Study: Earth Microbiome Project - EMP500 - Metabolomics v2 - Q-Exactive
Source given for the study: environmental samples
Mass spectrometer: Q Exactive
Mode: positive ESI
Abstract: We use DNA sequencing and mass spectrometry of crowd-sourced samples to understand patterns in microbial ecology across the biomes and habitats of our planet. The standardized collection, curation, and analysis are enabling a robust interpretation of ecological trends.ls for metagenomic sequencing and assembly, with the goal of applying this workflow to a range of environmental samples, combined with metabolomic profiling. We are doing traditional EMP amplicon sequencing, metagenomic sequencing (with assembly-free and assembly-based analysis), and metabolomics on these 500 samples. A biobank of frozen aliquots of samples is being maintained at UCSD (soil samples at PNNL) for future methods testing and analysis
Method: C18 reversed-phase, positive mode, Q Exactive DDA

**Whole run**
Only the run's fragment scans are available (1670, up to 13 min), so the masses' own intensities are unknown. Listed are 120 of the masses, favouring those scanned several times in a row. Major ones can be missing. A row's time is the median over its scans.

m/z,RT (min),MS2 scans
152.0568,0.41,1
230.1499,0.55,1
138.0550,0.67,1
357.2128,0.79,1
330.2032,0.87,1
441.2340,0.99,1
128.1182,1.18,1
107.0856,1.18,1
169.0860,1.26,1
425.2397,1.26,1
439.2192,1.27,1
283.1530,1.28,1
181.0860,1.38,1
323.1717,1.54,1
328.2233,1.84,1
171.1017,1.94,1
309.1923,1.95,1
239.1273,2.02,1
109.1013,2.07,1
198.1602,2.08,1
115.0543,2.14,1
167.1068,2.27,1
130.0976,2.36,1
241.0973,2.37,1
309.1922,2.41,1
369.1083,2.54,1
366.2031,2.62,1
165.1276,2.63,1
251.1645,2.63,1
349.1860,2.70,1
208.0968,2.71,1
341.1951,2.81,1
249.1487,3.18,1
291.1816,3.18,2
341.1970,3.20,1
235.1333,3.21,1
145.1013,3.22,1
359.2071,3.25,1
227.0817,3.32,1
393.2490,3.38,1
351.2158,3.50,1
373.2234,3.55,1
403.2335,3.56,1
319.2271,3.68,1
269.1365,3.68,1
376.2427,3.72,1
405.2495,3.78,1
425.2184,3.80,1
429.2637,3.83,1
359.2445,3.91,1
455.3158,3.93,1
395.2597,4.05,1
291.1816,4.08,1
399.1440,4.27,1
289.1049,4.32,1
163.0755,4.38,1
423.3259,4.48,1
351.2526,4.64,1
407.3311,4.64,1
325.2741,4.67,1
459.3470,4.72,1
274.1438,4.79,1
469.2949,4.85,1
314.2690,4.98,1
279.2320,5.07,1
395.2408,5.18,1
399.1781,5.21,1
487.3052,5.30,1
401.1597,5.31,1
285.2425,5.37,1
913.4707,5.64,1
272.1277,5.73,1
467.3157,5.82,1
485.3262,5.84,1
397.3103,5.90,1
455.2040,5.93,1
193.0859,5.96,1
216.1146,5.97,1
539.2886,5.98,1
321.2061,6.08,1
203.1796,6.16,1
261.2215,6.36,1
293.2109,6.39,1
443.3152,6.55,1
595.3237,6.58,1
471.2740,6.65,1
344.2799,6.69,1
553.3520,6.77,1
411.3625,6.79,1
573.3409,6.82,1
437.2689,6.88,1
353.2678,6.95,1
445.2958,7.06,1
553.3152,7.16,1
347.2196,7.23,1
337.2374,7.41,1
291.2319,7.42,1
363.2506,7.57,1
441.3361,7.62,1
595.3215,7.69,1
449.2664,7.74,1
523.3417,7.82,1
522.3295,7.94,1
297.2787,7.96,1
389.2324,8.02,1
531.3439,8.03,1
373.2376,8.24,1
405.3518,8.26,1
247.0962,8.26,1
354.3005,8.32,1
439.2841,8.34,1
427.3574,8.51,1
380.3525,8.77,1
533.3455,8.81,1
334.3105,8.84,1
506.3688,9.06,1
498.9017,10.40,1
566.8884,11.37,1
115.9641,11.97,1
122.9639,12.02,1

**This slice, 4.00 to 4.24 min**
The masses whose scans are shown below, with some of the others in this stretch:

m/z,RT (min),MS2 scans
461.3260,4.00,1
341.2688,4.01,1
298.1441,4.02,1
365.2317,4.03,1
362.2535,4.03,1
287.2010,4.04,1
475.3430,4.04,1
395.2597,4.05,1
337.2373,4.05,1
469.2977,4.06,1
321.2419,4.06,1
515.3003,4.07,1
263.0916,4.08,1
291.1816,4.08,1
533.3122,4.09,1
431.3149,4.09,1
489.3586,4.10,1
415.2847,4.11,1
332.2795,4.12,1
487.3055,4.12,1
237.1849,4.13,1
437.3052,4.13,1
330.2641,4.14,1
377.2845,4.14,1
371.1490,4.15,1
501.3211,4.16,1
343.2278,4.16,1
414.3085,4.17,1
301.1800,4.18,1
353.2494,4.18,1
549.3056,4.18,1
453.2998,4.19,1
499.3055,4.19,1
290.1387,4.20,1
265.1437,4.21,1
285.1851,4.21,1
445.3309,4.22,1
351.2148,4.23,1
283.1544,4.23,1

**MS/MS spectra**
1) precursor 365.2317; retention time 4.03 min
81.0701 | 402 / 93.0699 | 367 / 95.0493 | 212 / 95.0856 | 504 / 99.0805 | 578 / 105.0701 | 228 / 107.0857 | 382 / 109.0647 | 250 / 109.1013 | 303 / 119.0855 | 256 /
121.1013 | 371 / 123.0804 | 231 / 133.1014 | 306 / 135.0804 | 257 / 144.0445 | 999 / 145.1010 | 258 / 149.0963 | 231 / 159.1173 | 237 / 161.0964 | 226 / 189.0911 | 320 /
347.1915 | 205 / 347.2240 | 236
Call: Small ions: 159.1173 C12H15+, 149.0963 C10H13O+, 145.1010 C11H13+, 135.0804 C9H11O+, 123.0804 C8H11O+, 119.0855 C9H11+, 109.1013 C8H13+, 109.0647 C7H9O+, 107.0857 C8H11+, 105.0701 C8H9+, 99.0805 C6H11O+, 95.0856 C7H11+, 95.0493 C6H7O+, 93.0699 C7H9+, 81.0701 C6H9+.

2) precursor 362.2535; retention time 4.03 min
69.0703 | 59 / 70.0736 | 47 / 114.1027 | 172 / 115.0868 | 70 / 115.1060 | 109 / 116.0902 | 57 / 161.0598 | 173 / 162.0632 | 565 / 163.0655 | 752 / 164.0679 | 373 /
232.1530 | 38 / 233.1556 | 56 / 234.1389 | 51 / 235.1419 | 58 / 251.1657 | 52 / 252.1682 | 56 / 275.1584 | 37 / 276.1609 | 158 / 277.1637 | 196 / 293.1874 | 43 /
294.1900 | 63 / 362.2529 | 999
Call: Small ions: 115.0868 C5H11N2O+, 114.1027 C5H12N3+, 69.0703 C5H9+.

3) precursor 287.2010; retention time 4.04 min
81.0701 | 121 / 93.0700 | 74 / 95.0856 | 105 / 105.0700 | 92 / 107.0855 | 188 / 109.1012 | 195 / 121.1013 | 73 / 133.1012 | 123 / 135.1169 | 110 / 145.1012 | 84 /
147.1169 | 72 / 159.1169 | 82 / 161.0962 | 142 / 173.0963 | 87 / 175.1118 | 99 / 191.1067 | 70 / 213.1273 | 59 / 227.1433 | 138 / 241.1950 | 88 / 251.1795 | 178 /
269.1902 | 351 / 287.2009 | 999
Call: Ion formula C19H27O2+; adduct and structure open.
Annotated peaks:
  m/z 81.0701 C6H9+
  m/z 93.0700 C7H9+
  m/z 95.0856 C7H11+
  m/z 105.0700 C8H9+
  m/z 107.0855 C8H11+
  m/z 109.1012 C8H13+
  m/z 145.1012 C11H13+
  m/z 159.1169 C12H15+
  m/z 161.0962 C11H13O+
  m/z 173.0963 C12H13O+
  m/z 175.1118 C12H15O+
  m/z 191.1067 C12H15O2+
  m/z 213.1273 C15H17O+
  m/z 227.1433 C16H19O+
  m/z 241.1950 C18H25+
  m/z 251.1795 C19H23+
  m/z 269.1902 C19H25O+
  m/z 287.2009 precursor

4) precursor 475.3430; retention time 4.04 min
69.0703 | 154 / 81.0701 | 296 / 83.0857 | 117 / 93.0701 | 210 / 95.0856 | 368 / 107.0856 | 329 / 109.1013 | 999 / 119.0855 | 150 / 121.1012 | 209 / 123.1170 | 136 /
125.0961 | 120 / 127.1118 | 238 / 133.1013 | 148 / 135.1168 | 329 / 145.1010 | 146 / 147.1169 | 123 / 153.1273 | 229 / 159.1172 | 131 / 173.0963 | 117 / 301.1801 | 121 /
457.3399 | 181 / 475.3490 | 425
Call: Ion formula C29H47O5+; adduct and structure open.
Annotated peaks:
  m/z 69.0703 C5H9+
  m/z 81.0701 C6H9+
  m/z 83.0857 C6H11+
  m/z 93.0701 C7H9+
  m/z 95.0856 C7H11+
  m/z 107.0856 C8H11+
  m/z 109.1013 C8H13+
  m/z 119.0855 C9H11+
  m/z 125.0961 C8H13O+
  m/z 127.1118 C8H15O+
  m/z 145.1010 C11H13+
  m/z 153.1273 C10H17O+
  m/z 159.1172 C12H15+
  m/z 173.0963 C12H13O+
  m/z 301.1801 C19H25O3+

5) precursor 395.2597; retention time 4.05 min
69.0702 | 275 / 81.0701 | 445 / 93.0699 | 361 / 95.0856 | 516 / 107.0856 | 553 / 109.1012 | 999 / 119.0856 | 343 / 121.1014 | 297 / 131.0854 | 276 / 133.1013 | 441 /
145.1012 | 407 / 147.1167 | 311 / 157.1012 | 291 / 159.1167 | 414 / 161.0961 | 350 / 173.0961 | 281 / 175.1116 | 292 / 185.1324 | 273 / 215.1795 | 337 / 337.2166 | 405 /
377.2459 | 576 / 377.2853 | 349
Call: Best ion formula, uncertain: C26H35O3+.
Annotated peaks:
  m/z 69.0702 C5H9+
  m/z 81.0701 C6H9+
  m/z 93.0699 C7H9+
  m/z 95.0856 C7H11+
  m/z 107.0856 C8H11+
  m/z 109.1012 C8H13+
  m/z 119.0856 C9H11+
  m/z 131.0854 C10H11+
  m/z 145.1012 C11H13+
  m/z 157.1012 C12H13+
  m/z 159.1167 C12H15+
  m/z 161.0961 C11H13O+
  m/z 173.0961 C12H13O+
  m/z 175.1116 C12H15O+
  m/z 185.1324 C14H17+
  m/z 215.1795 C16H23+
  m/z 337.2166 C23H29O2+

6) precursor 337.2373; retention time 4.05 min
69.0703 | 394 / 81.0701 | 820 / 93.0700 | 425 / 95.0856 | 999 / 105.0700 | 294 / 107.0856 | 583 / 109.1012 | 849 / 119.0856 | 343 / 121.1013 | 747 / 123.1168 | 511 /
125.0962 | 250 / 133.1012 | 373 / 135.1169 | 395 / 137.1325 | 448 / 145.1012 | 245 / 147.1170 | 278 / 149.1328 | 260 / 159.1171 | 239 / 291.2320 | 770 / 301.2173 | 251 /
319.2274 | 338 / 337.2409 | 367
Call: Ion formula C20H33O4+; adduct and structure open.
Annotated peaks:
  m/z 69.0703 C5H9+
  m/z 81.0701 C6H9+
  m/z 93.0700 C7H9+
  m/z 95.0856 C7H11+
  m/z 105.0700 C8H9+
  m/z 107.0856 C8H11+
  m/z 109.1012 C8H13+
  m/z 119.0856 C9H11+
  m/z 125.0962 C8H13O+
  m/z 137.1325 C10H17+
  m/z 145.1012 C11H13+
  m/z 149.1328 C11H17+
  m/z 159.1171 C12H15+
  m/z 291.2320 C19H31O2+
  m/z 319.2274 C20H31O3+
  m/z 337.2409 precursor

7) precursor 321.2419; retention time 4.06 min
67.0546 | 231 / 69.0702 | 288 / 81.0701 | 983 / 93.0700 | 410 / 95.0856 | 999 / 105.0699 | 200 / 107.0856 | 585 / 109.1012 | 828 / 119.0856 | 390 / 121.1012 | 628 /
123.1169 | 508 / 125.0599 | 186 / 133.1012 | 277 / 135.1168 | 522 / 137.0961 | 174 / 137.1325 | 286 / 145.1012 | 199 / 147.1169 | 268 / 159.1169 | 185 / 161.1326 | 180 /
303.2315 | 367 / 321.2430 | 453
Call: Ion formula C20H33O3+; adduct and structure open.
Annotated peaks:
  m/z 67.0546 C5H7+
  m/z 69.0702 C5H9+
  m/z 81.0701 C6H9+
  m/z 93.0700 C7H9+
  m/z 95.0856 C7H11+
  m/z 105.0699 C8H9+
  m/z 107.0856 C8H11+
  m/z 109.1012 C8H13+
  m/z 119.0856 C9H11+
  m/z 125.0599 C7H9O2+
  m/z 137.0961 C9H13O+
  m/z 137.1325 C10H17+
  m/z 145.1012 C11H13+
  m/z 159.1169 C12H15+
  m/z 161.1326 C12H17+
  m/z 303.2315 C20H31O2+
  m/z 321.2430 precursor

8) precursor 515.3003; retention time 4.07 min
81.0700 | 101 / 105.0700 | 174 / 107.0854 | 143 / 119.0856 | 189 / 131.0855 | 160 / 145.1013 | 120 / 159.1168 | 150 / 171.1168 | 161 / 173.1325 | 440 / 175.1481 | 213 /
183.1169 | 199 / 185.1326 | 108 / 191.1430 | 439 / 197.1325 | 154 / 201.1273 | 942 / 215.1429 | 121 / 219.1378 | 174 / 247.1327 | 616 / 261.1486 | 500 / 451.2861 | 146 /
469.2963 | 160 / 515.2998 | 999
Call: Ion formula C30H43O7+; adduct and structure open.
Annotated peaks:
  m/z 81.0700 C6H9+
  m/z 105.0700 C8H9+
  m/z 107.0854 C8H11+
  m/z 119.0856 C9H11+
  m/z 131.0855 C10H11+
  m/z 145.1013 C11H13+
  m/z 159.1168 C12H15+
  m/z 171.1168 C13H15+
  m/z 173.1325 C13H17+
  m/z 175.1481 C13H19+
  m/z 183.1169 C14H15+
  m/z 185.1326 C14H17+
  m/z 191.1430 C13H19O+
  m/z 197.1325 C15H17+
  m/z 201.1273 C14H17O+
  m/z 215.1429 C15H19O+
  m/z 219.1378 C14H19O2+
  m/z 247.1327 C15H19O3+
  m/z 261.1486 C16H21O3+
  m/z 469.2963 C29H41O5+
  m/z 515.2998 precursor

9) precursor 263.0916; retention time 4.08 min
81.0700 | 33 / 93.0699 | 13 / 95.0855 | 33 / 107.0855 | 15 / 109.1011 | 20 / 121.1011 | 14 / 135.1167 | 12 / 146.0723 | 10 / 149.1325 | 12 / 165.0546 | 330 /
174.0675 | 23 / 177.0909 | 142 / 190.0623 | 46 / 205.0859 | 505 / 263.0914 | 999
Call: Ion formula C14H15O5+; adduct and structure open.
Annotated peaks:
  m/z 81.0700 C6H9+
  m/z 95.0855 C7H11+
  m/z 165.0546 C9H9O3+
  m/z 177.0909 C11H13O2+
  m/z 205.0859 C12H13O3+
  m/z 263.0914 precursor

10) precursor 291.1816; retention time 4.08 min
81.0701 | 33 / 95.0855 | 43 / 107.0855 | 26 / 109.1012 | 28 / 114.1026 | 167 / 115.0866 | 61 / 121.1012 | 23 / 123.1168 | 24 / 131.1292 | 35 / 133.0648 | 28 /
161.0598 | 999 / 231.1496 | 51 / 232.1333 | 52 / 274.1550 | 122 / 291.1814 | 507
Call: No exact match. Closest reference: Coumaroyl agmatine, NC(N)=NCCCCNC(=O)C=Cc1ccc(O)cc1 ([M+H]+ 277.1659), shifted by +14.0157 (+CH2). Formula C15H22N4O2, [M+H]+. Likely change: one more CH2 (methylated form or homolog). Treat the relationship as a lead only.
Annotated peaks:
  m/z 114.1026 C5H12N3+
  m/z 115.0866 C5H11N2O+
  m/z 131.1292 C5H15N4+
  m/z 133.0648 C9H9O+
  m/z 161.0598 C10H9O2+
  m/z 231.1496 C14H19N2O+
  m/z 232.1333 C14H18NO2+
  m/z 274.1550 C15H20N3O2+
  m/z 291.1814 precursor

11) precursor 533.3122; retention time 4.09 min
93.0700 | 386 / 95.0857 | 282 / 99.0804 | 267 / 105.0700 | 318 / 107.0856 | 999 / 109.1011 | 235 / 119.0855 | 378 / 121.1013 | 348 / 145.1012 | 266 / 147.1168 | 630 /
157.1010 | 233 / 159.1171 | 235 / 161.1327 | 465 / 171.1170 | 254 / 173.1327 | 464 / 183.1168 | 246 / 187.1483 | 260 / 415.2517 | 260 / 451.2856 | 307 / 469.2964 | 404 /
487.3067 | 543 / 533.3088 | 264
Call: C30H45O8+; most likely C30H44O8 as [M+H]+. No structure assigned.
Annotated peaks:
  m/z 93.0700 C7H9+
  m/z 95.0857 C7H11+
  m/z 99.0804 C6H11O+
  m/z 105.0700 C8H9+
  m/z 107.0856 C8H11+
  m/z 109.1011 C8H13+
  m/z 119.0855 C9H11+
  m/z 145.1012 C11H13+
  m/z 157.1010 C12H13+
  m/z 159.1171 C12H15+
  m/z 161.1327 C12H17+
  m/z 171.1170 C13H15+
  m/z 173.1327 C13H17+
  m/z 183.1168 C14H15+
  m/z 187.1483 C14H19+
  m/z 451.2856 C29H39O4+
  m/z 469.2964 C29H41O5+
  m/z 487.3067 C29H43O6+
  m/z 533.3088 precursor

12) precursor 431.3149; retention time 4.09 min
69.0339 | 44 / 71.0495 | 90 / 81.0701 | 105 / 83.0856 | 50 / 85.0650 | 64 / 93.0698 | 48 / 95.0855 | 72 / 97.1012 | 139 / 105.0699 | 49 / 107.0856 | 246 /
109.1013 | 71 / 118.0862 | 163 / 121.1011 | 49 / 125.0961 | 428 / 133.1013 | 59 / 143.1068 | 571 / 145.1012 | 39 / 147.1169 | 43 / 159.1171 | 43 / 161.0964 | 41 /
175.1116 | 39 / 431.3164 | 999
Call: Best ion formula, uncertain: C27H43O4+.
Annotated peaks:
  m/z 69.0339 C4H5O+
  m/z 71.0495 C4H7O+
  m/z 81.0701 C6H9+
  m/z 83.0856 C6H11+
  m/z 85.0650 C5H9O+
  m/z 93.0698 C7H9+
  m/z 95.0855 C7H11+
  m/z 97.1012 C7H13+
  m/z 105.0699 C8H9+
  m/z 107.0856 C8H11+
  m/z 109.1013 C8H13+
  m/z 125.0961 C8H13O+
  m/z 143.1068 C8H15O2+
  m/z 145.1012 C11H13+
  m/z 159.1171 C12H15+
  m/z 161.0964 C11H13O+
  m/z 175.1116 C12H15O+
  m/z 431.3164 precursor

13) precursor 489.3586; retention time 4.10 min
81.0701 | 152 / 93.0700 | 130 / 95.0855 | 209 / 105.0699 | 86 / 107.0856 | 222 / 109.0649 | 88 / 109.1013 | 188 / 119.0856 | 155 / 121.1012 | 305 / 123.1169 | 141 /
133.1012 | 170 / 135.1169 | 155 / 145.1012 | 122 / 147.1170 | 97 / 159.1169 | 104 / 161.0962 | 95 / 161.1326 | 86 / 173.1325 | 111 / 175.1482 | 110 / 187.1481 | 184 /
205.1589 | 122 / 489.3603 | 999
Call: Ion formula C30H49O5+; adduct and structure open.
Annotated peaks:
  m/z 81.0701 C6H9+
  m/z 93.0700 C7H9+
  m/z 95.0855 C7H11+
  m/z 105.0699 C8H9+
  m/z 107.0856 C8H11+
  m/z 109.0649 C7H9O+
  m/z 109.1013 C8H13+
  m/z 119.0856 C9H11+
  m/z 145.1012 C11H13+
  m/z 159.1169 C12H15+
  m/z 161.0962 C11H13O+
  m/z 161.1326 C12H17+
  m/z 173.1325 C13H17+
  m/z 175.1482 C13H19+
  m/z 187.1481 C14H19+
  m/z 205.1589 C14H21O+
  m/z 489.3603 precursor

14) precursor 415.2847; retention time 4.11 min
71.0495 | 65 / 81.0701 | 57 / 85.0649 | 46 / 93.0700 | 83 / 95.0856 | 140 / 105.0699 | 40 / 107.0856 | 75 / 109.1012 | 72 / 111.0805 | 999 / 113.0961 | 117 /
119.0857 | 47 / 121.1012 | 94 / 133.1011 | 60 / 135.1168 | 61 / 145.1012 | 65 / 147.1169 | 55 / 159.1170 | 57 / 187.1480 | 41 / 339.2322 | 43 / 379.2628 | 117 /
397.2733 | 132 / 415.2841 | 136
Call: Ion formula C26H39O4+; adduct and structure open.
Annotated peaks:
  m/z 71.0495 C4H7O+
  m/z 81.0701 C6H9+
  m/z 85.0649 C5H9O+
  m/z 93.0700 C7H9+
  m/z 95.0856 C7H11+
  m/z 105.0699 C8H9+
  m/z 107.0856 C8H11+
  m/z 109.1012 C8H13+
  m/z 111.0805 C7H11O+
  m/z 113.0961 C7H13O+
  m/z 119.0857 C9H11+
  m/z 145.1012 C11H13+
  m/z 159.1170 C12H15+
  m/z 187.1480 C14H19+
  m/z 339.2322 C23H31O2+
  m/z 379.2628 C26H35O2+
  m/z 397.2733 C26H37O3+
  m/z 415.2841 precursor

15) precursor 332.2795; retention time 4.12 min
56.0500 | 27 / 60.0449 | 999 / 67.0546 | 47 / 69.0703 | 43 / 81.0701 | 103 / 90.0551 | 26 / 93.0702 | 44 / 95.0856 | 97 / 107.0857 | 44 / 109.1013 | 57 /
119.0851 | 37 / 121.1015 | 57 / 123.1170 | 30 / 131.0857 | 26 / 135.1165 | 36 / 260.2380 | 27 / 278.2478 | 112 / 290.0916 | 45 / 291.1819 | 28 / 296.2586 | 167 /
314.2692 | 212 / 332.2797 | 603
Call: C18H38NO4+; most likely C18H37NO4 as [M+H]+. No structure assigned.
Ranked candidates for C18H37NO4 [M+H]+:
  OCC(O)CCCCCCCCCCC1CCC(O)C(CO)N1 (0.14)
  other (0.86)
Annotated peaks:
  m/z 60.0449 C2H6NO+
  m/z 67.0546 C5H7+
  m/z 69.0703 C5H9+
  m/z 81.0701 C6H9+
  m/z 93.0702 C7H9+
  m/z 95.0856 C7H11+
  m/z 107.0857 C8H11+
  m/z 109.1013 C8H13+
  m/z 278.2478 C18H32NO+
  m/z 296.2586 C18H34NO2+
  m/z 314.2692 C18H36NO3+
  m/z 332.2797 precursor

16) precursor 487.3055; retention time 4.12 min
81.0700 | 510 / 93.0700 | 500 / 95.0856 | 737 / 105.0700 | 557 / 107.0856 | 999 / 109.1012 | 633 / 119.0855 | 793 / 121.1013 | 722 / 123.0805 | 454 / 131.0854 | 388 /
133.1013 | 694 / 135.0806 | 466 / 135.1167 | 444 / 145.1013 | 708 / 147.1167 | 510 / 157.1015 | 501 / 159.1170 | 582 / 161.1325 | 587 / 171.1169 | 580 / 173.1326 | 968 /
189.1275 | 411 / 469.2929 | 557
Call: Level 3: related to the [M+H]+ ion of Alisol C monoacetate, CC(=O)OC(CC(C)C1=C2CC(O)C3C4(C)CCC(=O)C(C)(C)C4CCC3(C)C2(C)CC1=O)C1OC1(C)C, with -C3H6 (-42.0470 Da). Formula C29H42O6, [M+H]+. Treat the relationship as a lead only.
Annotated peaks:
  m/z 81.0700 C6H9+
  m/z 93.0700 C7H9+
  m/z 95.0856 C7H11+
  m/z 105.0700 C8H9+
  m/z 107.0856 C8H11+
  m/z 109.1012 C8H13+
  m/z 119.0855 C9H11+
  m/z 123.0805 C8H11O+
  m/z 131.0854 C10H11+
  m/z 135.0806 C9H11O+
  m/z 145.1013 C11H13+
  m/z 157.1015 C12H13+
  m/z 159.1170 C12H15+
  m/z 161.1325 C12H17+
  m/z 171.1169 C13H15+
  m/z 173.1326 C13H17+

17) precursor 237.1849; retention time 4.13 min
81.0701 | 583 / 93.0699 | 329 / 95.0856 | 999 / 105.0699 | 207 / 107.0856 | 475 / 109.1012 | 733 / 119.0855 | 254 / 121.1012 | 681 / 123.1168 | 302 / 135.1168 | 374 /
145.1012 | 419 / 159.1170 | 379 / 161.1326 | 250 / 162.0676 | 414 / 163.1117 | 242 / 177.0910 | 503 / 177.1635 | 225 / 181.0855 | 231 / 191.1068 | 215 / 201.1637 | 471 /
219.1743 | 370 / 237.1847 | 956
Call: Ion formula C15H25O2+; adduct and structure open.
Annotated peaks:
  m/z 81.0701 C6H9+
  m/z 93.0699 C7H9+
  m/z 95.0856 C7H11+
  m/z 105.0699 C8H9+
  m/z 107.0856 C8H11+
  m/z 109.1012 C8H13+
  m/z 119.0855 C9H11+
  m/z 159.1170 C12H15+
  m/z 161.1326 C12H17+
  m/z 163.1117 C11H15O+
  m/z 177.1635 C13H21+
  m/z 201.1637 C15H21+
  m/z 219.1743 C15H23O+
  m/z 237.1847 precursor

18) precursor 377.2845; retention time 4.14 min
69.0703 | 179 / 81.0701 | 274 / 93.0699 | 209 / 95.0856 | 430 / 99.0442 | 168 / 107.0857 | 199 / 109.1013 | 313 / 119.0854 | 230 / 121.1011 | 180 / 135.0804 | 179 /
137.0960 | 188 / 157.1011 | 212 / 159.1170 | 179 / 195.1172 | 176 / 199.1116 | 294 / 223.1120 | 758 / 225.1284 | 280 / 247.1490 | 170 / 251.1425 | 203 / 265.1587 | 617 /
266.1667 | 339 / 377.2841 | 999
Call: Formula candidates: C27H37O+ 0.76. If C27H37O+: assigned ions: 265.1587 C19H21O+, 251.1425 C18H19O+, 247.1490 C19H19+, 225.1284 C16H17O+, 223.1120 C16H15O+, 199.1116 C14H15O+, 195.1172 C15H15+, 159.1170 C12H15+, 157.1011 C12H13+, 137.0960 C9H13O+, 135.0804 C9H11O+, 119.0854 C9H11+, 109.1013 C8H13+, 107.0857 C8H11+, 95.0856 C7H11+, 93.0699 C7H9+, 81.0701 C6H9+, 69.0703 C5H9+.

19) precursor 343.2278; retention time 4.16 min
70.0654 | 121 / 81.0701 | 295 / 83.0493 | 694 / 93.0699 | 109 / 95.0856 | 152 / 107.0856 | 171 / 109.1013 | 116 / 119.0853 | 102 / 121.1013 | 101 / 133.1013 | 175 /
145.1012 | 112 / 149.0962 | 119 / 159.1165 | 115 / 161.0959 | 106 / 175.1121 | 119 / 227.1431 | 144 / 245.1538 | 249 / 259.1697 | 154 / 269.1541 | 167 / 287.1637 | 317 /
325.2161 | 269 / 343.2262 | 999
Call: Mass differences fit H2O to 325.2161. Small ions: 159.1165 C12H15+, 149.0962 C10H13O+, 145.1012 C11H13+, 119.0853 C9H11+, 109.1013 C8H13+, 107.0856 C8H11+, 95.0856 C7H11+, 93.0699 C7H9+, 83.0493 C5H7O+, 81.0701 C6H9+, 70.0654 C4H8N+.

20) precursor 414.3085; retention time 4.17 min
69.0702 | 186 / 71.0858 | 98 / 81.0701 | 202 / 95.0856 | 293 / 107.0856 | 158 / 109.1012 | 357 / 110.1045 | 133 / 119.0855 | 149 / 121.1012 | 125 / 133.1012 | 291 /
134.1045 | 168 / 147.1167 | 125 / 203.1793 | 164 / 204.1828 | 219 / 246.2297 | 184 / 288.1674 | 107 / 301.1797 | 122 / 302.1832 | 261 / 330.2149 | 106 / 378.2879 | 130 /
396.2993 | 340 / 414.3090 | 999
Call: Ion formula C27H41O3+; adduct and structure open. The selected precursor is its M+1 isotope peak.

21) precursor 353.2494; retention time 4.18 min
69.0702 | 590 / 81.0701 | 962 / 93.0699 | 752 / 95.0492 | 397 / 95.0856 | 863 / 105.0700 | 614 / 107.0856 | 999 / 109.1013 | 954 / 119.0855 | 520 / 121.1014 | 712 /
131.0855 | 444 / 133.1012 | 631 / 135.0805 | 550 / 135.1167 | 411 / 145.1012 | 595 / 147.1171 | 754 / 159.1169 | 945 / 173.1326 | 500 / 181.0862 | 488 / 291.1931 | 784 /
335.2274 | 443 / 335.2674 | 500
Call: Small ions: 173.1326 C13H17+, 159.1169 C12H15+, 145.1012 C11H13+, 135.0805 C9H11O+, 131.0855 C10H11+, 119.0855 C9H11+, 109.1013 C8H13+, 107.0856 C8H11+, 105.0700 C8H9+, 95.0856 C7H11+, 95.0492 C6H7O+, 93.0699 C7H9+, 81.0701 C6H9+, 69.0702 C5H9+.

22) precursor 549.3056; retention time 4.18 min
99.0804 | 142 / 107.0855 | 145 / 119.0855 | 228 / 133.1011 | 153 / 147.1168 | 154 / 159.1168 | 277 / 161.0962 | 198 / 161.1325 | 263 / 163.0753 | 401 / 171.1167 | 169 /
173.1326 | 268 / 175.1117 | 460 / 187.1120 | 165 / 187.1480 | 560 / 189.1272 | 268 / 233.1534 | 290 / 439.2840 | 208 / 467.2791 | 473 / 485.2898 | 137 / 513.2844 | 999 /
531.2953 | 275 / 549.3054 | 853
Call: Ion formula C30H45O9+; adduct and structure open.
Annotated peaks:
  m/z 99.0804 C6H11O+
  m/z 107.0855 C8H11+
  m/z 119.0855 C9H11+
  m/z 159.1168 C12H15+
  m/z 161.0962 C11H13O+
  m/z 161.1325 C12H17+
  m/z 163.0753 C10H11O2+
  m/z 171.1167 C13H15+
  m/z 173.1326 C13H17+
  m/z 175.1117 C12H15O+
  m/z 187.1120 C13H15O+
  m/z 187.1480 C14H19+
  m/z 189.1272 C13H17O+
  m/z 233.1534 C15H21O2+
  m/z 439.2840 C28H39O4+
  m/z 467.2791 C29H39O5+
  m/z 485.2898 C29H41O6+
  m/z 513.2844 C30H41O7+
  m/z 531.2953 C30H43O8+
  m/z 549.3054 precursor

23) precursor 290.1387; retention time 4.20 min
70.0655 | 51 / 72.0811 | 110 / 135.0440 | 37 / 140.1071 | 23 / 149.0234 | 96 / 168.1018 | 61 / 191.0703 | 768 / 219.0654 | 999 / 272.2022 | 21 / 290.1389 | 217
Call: C16H20NO4+; most likely C16H19NO4 as [M+H]+. No structure assigned. Class: Benzodioxoles.
Ranked candidates for C16H19NO4 [M+H]+:
  O=C(CCCC(=O)N1CCCC1)c1ccc2c(c1)OCO2 (in silico) (0.24)
  other (0.76)
Annotated peaks:
  m/z 70.0655 C4H8N+
  m/z 72.0811 C4H10N+
  m/z 149.0234 C8H5O3+
  m/z 168.1018 C9H14NO2+
  m/z 191.0703 C11H11O3+
  m/z 219.0654 C12H11O4+
  m/z 290.1389 precursor

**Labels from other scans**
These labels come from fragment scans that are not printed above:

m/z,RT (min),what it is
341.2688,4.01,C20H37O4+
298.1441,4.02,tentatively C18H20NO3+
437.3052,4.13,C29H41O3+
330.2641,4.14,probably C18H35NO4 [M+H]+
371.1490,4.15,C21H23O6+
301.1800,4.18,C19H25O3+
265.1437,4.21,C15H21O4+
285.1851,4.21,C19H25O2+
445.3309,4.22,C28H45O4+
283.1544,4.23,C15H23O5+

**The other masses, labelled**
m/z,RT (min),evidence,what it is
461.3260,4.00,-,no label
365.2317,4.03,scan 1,no label
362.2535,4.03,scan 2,no label
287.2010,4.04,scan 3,C19H27O2+
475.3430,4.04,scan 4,C29H47O5+
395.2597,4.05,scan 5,tentatively C26H35O3+
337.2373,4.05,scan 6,C20H33O4+
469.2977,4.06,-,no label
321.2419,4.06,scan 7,C20H33O3+
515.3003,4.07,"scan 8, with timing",probably [M+H-H2O]+ of the molecule that gives 533.3122 (C30H44O8)
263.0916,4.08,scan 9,C14H15O5+
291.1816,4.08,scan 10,probably C15H22N4O2 [M+H]+
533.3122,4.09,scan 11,probably C30H44O8 [M+H]+
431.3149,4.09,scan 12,tentatively C27H43O4+
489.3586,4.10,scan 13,C30H49O5+
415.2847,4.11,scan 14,C26H39O4+
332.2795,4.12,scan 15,probably C18H37NO4 [M+H]+
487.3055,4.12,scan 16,probably C29H42O6 [M+H]+
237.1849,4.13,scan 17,C15H25O2+
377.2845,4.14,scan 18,no label
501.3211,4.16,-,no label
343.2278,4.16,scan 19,no label
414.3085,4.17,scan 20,perhaps an isotope peak of C27H41O3+
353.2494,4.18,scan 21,no label
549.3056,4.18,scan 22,C30H45O9+
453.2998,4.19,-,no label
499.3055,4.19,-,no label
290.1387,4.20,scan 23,probably C16H19NO4 [M+H]+
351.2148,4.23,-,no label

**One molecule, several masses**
- At 4.09 min, 2 masses probably come from one molecule, C30H44O8: 533.3122 [M+H]+ and 515.3003 [M+H-H2O]+.